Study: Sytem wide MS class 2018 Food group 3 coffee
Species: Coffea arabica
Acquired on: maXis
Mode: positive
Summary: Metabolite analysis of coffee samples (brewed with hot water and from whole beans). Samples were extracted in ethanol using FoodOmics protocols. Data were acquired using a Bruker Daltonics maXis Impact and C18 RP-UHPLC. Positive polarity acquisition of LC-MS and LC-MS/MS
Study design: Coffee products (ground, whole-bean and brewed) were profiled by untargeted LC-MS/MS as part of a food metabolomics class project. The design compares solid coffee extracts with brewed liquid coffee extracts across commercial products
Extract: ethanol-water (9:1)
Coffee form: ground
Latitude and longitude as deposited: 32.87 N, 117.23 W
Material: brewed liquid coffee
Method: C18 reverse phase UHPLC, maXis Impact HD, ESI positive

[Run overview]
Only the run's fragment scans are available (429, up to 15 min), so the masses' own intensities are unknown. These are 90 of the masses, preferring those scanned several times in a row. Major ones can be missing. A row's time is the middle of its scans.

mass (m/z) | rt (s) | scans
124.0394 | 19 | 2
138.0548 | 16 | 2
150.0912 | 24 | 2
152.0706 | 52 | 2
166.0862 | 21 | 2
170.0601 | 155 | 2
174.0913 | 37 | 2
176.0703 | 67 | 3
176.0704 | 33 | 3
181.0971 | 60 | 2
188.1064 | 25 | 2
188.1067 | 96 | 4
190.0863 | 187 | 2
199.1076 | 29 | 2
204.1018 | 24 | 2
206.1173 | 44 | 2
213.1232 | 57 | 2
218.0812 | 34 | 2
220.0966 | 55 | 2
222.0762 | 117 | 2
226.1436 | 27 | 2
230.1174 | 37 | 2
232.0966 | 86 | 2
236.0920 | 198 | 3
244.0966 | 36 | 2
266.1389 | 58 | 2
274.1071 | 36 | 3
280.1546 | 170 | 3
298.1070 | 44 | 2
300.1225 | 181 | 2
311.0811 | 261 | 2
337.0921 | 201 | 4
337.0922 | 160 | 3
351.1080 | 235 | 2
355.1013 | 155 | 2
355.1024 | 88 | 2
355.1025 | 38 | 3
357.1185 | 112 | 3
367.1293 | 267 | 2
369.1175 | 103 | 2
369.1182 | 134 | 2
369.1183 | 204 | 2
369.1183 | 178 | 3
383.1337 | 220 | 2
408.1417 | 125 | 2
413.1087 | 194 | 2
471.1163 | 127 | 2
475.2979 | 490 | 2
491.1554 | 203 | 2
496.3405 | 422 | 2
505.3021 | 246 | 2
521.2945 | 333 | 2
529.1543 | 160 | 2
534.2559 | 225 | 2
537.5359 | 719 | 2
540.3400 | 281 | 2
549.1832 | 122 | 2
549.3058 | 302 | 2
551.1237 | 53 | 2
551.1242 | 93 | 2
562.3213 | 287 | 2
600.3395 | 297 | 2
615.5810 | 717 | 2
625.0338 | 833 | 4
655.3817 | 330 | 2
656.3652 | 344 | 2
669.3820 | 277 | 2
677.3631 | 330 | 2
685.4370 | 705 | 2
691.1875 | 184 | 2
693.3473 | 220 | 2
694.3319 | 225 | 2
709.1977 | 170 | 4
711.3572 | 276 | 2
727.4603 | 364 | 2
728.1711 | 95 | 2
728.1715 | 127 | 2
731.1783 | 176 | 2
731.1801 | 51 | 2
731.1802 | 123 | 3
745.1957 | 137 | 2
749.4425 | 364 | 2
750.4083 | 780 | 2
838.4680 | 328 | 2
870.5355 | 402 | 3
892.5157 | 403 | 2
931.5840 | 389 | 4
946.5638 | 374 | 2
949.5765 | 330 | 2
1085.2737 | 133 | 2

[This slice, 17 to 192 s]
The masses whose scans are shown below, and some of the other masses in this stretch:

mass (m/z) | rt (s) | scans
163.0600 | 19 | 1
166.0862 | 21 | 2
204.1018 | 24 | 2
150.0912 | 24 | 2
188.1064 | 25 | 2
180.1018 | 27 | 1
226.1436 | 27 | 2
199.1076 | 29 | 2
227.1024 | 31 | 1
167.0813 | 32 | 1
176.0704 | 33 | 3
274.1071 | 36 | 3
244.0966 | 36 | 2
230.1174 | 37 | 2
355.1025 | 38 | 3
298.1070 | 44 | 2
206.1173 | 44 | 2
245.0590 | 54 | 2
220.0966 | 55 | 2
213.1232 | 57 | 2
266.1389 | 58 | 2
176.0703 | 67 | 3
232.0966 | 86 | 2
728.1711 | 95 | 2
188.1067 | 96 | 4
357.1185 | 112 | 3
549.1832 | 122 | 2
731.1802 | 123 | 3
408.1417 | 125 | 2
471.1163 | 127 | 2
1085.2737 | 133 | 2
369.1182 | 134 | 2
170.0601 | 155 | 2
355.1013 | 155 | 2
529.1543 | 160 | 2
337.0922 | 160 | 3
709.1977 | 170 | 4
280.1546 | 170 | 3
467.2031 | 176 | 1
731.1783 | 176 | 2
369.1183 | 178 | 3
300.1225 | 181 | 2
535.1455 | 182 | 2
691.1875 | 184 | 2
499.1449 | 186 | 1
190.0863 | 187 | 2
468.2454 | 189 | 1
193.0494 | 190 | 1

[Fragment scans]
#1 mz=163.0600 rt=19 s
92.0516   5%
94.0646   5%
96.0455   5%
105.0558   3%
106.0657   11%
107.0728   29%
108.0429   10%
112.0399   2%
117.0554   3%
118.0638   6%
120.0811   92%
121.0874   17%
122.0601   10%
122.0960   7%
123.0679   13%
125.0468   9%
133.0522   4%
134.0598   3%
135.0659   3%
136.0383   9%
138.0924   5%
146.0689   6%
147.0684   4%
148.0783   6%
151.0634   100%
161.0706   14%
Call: No formula scored well. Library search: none.

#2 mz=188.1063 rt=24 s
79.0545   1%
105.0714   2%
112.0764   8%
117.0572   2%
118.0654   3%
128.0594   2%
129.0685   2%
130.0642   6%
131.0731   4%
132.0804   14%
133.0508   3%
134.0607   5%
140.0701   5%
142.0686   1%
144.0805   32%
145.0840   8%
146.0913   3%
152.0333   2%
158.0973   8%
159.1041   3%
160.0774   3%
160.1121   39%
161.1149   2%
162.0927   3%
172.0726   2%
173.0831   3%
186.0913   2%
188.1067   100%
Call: Ion formula probably C12H14NO+.
Peaks: 188.1067: precursor; 160.1121: C11H14N+; 158.0973: C11H12N+; 144.0805: C10H10N+; 134.0607: C8H8NO+; 132.0804: C9H10N+; 131.0731: C9H9N+•; 130.0642: C9H8N+; 118.0654: C8H8N+; 112.0764: C6H10NO+

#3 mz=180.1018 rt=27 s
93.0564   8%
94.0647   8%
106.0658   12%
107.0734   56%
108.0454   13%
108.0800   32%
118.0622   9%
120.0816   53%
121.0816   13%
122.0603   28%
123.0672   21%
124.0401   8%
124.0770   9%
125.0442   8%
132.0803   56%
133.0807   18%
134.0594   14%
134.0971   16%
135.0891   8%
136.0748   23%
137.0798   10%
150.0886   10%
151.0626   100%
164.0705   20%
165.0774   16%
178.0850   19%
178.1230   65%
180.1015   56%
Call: Likely formula C10H13NO2 ([M+H]+, ion C10H14NO2+). Likely class: Pyridines and derivatives.
Peaks: 180.1015: precursor; 164.0705: C9H10NO2+; 151.0626: C8H9NO2+•; 136.0748: C8H10NO+; 134.0971: C9H12N+; 134.0594: C8H8NO+; 132.0803: C9H10N+; 124.0401: C6H6NO2+; 123.0672: C7H9NO+•; 122.0603: C7H8NO+; 120.0816: C8H10N+; 108.0800: C7H10N+; 107.0734: C7H9N+•; 106.0658: C7H8N+; 94.0647: C6H8N+
Chance of each structure for C10H13NO2 [M+H]+: 6-methyl-2-propylpyridine-3-carboxylic acid, CCCc1nc(C)ccc1C(=O)O (0.39); not listed (0.61)

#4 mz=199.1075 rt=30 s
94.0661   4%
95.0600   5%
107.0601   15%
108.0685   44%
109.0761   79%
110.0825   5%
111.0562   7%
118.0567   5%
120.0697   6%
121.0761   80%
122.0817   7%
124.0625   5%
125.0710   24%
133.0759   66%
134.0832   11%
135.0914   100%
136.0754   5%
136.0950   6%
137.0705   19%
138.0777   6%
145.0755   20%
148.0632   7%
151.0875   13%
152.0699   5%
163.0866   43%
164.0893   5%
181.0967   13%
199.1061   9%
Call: Likely formula C9H14N2O3 ([M+H]+, ion C9H15N2O3+).
Peaks: 199.1061: precursor; 181.0967: C9H13N2O2+; 163.0866: C9H11N2O+; 152.0699: C8H10NO2+; 151.0875: C8H11N2O+; 145.0755: C9H9N2+; 137.0705: C7H9N2O+; 136.0754: C8H10NO+; 135.0914: C8H11N2+; 134.0832: C8H10N2+•; 133.0759: C8H9N2+; 125.0710: C6H9N2O+; 121.0761: C7H9N2+; 111.0562: C5H7N2O+; 109.0761: C6H9N2+; 108.0685: C6H8N2+•; 107.0601: C6H7N2+; 95.0600: C5H7N2+
Chance of each structure for C9H14N2O3 [M+H]+: 2-Methyl-3-(2',3',4'-trihydroxybutyl)pyrazine, Cc1nccnc1CC(O)C(O)CO (0.36); 4-(6-methylpyrazin-2-yl)butane-1,2,3-triol, Cc1cncc(CC(O)C(O)CO)n1 (0.17); not listed (0.47)

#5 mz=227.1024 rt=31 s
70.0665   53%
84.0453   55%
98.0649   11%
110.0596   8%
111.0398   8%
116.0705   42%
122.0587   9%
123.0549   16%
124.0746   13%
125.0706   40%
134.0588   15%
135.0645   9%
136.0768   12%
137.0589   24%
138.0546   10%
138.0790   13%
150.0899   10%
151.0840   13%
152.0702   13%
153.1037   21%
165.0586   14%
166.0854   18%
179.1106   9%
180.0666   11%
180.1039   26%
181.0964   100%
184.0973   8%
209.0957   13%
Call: Ion formula probably C10H15N2O4+. The call may need more than this one scan.
Peaks: 184.0973: C9H14NO3+; 181.0964: C9H13N2O2+; 166.0854: C9H12NO2+; 152.0702: C8H10NO2+; 138.0790: C7H10N2O+•; 138.0546: C7H8NO2+; 137.0589: C8H9O2+; 135.0645: C5H11O4+; 125.0706: C6H9N2O+; 123.0549: C6H7N2O+; 116.0705: C5H10NO2+; 110.0596: C6H8NO+; 84.0453: C4H6NO+

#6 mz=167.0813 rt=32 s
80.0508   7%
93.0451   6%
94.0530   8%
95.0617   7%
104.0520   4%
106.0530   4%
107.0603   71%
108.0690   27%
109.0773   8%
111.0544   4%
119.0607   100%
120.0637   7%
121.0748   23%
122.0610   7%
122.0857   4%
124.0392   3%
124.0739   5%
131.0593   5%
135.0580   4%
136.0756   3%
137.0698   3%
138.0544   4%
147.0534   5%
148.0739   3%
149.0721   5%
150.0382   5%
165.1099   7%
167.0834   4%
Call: The ion is C8H11N2O2+. This ion alone may not settle the call.
Peaks: 167.0834: precursor; 122.0610: C7H8NO+; 119.0607: C7H7N2+; 108.0690: C6H8N2+•; 107.0603: C6H7N2+; 93.0451: C5H5N2+

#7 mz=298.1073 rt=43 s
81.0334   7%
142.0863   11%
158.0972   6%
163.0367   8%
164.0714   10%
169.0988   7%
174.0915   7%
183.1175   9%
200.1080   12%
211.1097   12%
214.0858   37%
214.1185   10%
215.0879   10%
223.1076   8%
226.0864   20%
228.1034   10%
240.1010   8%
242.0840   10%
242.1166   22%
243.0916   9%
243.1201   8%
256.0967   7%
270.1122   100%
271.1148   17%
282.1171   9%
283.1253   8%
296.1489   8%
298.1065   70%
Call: Reads as metal adduct ion.

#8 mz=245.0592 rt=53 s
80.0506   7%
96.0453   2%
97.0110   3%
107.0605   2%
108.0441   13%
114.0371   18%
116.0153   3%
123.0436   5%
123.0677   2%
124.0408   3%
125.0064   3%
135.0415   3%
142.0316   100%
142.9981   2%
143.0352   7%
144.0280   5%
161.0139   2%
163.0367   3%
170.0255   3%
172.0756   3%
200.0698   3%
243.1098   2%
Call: By mass alone: 108.0441 C6H6NO+. Candidate ion formulas, none certain: C9H13N2O4S+ 0.35. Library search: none.

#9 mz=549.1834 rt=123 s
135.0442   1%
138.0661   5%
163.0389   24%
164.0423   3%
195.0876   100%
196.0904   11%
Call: By mass alone: 138.0661 C6H8N3O+. Candidate ion formulas, none certain: C25H33N4O6S2+ 0.17. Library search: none.

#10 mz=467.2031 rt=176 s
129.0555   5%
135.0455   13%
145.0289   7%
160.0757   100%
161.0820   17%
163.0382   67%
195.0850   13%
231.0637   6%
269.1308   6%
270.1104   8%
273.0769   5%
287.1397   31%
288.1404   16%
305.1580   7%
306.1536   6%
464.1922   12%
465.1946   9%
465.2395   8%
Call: Likely formula C22H30N2O9 ([M+H]+, ion C22H31N2O9+).
Peaks: 306.1536: C13H24NO7+; 287.1397: C16H19N2O3+; 163.0382: C9H7O3+; 160.0757: C10H10NO+; 145.0289: C9H5O2+; 129.0555: C6H9O3+
Chance of each structure for C22H30N2O9 [M+H]+: O=C(CCCCC(=O)OC1OC(CO)C(O)C(O)C1O)NCCc1c[nH]c2ccc(O)cc12 (in silico) (0.14); O=C(O)CCCCC(=O)NCCc1c[nH]c2ccc(OC3OC(CO)C(O)C(O)C3O)cc12 (in silico) (0.04); not listed (0.82)

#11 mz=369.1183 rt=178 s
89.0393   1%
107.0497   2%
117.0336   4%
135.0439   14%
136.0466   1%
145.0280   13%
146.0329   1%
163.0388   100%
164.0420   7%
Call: Likely formula C17H20O9 ([M+H]+, ion C17H21O9+).
Peaks: 163.0388: C9H7O3+; 145.0280: C9H5O2+; 135.0439: C8H7O2+; 117.0336: C8H5O+

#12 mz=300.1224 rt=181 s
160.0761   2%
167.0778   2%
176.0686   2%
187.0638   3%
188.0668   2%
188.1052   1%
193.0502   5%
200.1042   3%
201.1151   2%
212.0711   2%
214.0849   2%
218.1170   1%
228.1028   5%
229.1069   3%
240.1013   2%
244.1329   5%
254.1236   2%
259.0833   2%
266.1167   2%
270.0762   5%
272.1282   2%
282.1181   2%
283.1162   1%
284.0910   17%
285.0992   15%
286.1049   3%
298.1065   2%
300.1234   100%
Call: Ion formula probably C17H18NO4+. This scan alone may not settle the call.
Peaks: 300.1234: precursor; 285.0992: C16H15NO4+•; 284.0910: C16H14NO4+; 272.1282: C16H18NO3+; 270.0762: C15H12NO4+; 259.0833: C14H13NO4+•; 244.1329: C15H18NO2+; 240.1013: C15H14NO2+; 228.1028: C14H14NO2+; 218.1170: C13H16NO2+; 212.0711: C13H10NO2+; 201.1151: C13H15NO+•; 193.0502: C10H9O4+; 160.0761: C10H10NO+

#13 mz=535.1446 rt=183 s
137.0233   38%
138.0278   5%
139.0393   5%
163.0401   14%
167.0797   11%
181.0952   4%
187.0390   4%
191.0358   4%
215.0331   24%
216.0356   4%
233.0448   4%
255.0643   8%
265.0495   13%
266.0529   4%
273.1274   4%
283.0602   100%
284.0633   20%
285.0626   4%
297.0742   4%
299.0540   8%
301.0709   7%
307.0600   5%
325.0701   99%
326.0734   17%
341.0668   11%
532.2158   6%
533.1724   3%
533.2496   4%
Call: Ion formula probably C25H27O13+.
Peaks: 341.0668: C18H13O7+; 325.0701: C18H13O6+; 307.0600: C18H11O5+; 301.0709: C16H13O6+; 299.0540: C16H11O6+; 283.0602: C16H11O5+; 265.0495: C16H9O4+; 255.0643: C15H11O4+; 215.0331: C12H7O4+; 139.0393: C7H7O3+; 137.0233: C7H5O3+

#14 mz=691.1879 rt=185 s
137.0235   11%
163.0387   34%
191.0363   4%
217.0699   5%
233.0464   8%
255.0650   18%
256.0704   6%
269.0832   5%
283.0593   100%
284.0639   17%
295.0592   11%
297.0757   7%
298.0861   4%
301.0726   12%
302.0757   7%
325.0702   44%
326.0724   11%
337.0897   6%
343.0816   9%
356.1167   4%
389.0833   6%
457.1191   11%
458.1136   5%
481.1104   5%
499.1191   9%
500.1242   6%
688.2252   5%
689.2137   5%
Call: Ion formula probably C32H35O17+.
Peaks: 457.1191: C16H25O15+; 343.0816: C18H15O7+; 325.0702: C18H13O6+; 297.0757: C17H13O5+; 295.0592: C17H11O5+; 283.0593: C16H11O5+; 255.0650: C15H11O4+; 217.0699: C9H13O6+; 163.0387: C9H7O3+; 137.0235: C7H5O3+

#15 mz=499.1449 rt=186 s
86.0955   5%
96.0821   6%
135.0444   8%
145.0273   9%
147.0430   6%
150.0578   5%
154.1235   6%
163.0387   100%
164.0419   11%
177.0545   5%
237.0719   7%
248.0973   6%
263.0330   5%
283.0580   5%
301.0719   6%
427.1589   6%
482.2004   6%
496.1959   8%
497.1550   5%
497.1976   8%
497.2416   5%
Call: Ion formula probably C22H27O13+. This scan alone may not settle the call.
Peaks: 427.1589: C20H27O10+; 177.0545: C10H9O3+; 163.0387: C9H7O3+; 135.0444: C8H7O2+

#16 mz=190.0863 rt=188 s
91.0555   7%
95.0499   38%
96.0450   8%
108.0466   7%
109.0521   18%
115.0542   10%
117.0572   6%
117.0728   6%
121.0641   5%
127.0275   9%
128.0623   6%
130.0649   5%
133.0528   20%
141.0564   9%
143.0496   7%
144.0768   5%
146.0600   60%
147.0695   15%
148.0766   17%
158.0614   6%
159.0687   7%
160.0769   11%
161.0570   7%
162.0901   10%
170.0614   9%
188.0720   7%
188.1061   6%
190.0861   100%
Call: The ion is C11H12NO2+. This scan alone may not settle the call.
Peaks: 190.0861: precursor; 159.0687: C10H9NO+•; 148.0766: C9H10NO+; 146.0600: C9H8NO+; 143.0496: C10H7O+; 141.0564: C10H7N+•; 133.0528: C8H7NO+•; 130.0649: C9H8N+; 121.0641: C8H9O+; 115.0542: C9H7+; 109.0521: C6H7NO+•; 96.0450: C5H6NO+; 95.0499: C6H7O+

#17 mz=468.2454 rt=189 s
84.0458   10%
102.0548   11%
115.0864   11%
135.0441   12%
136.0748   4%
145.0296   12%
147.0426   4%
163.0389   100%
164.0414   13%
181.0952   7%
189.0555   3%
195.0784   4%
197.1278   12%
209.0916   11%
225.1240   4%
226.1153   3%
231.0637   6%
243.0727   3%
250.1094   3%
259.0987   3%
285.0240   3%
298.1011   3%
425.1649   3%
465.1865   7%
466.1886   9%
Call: By mass alone: 115.0864 C5H11N2O+, 102.0548 C4H8NO2+. No formula scored well. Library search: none.

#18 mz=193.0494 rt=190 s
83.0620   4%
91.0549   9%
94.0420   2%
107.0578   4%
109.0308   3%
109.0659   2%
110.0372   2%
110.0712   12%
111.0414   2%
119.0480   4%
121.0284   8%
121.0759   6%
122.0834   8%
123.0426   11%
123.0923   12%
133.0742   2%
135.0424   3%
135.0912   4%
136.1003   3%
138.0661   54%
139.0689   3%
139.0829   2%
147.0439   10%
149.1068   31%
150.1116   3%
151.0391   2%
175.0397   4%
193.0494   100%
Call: Likely formula C10H8O4 ([M+H]+, ion C10H9O4+).

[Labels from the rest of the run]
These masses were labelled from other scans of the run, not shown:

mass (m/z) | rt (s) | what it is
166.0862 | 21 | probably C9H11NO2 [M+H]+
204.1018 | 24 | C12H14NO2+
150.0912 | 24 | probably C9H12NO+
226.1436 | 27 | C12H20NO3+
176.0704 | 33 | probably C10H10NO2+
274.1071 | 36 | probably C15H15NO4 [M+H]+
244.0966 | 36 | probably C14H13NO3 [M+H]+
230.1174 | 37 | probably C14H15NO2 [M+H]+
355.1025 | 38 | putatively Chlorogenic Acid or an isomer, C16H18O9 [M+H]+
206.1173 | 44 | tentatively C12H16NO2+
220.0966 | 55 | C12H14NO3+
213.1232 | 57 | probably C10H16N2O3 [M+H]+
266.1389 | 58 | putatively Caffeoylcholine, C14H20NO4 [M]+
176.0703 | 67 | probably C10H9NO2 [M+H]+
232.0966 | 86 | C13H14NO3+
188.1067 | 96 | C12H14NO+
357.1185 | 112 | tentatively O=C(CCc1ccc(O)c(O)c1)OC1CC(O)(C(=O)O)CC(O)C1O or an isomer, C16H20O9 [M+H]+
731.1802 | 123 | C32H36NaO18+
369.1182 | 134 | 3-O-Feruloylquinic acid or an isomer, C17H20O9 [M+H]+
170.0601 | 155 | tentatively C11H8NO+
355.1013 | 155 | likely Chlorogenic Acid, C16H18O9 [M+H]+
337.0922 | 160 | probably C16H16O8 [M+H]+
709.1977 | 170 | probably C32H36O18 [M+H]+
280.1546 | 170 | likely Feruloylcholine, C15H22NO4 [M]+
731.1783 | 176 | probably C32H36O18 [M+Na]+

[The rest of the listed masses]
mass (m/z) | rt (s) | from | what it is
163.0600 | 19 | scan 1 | unlabelled
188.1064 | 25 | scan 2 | tentatively C12H14NO+
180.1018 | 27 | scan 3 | probably C10H13NO2 [M+H]+
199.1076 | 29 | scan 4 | probably C9H14N2O3 [M+H]+
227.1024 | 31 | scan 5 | tentatively C10H15N2O4+
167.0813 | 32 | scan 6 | probably C8H11N2O2+
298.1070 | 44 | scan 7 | probably a metal adduct ion
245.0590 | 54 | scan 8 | unlabelled
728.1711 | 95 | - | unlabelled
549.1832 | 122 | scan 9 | unlabelled
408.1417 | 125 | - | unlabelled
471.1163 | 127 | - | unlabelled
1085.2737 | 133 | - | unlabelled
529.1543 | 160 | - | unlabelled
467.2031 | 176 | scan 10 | probably C22H30N2O9 [M+H]+
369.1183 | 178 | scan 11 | probably C17H20O9 [M+H]+
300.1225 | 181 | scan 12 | tentatively C17H18NO4+
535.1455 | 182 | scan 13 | tentatively C25H27O13+
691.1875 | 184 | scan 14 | tentatively C32H35O17+
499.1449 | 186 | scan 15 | tentatively C22H27O13+
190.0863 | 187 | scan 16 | probably C11H12NO2+
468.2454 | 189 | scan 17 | unlabelled
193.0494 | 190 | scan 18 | probably C10H8O4 [M+H]+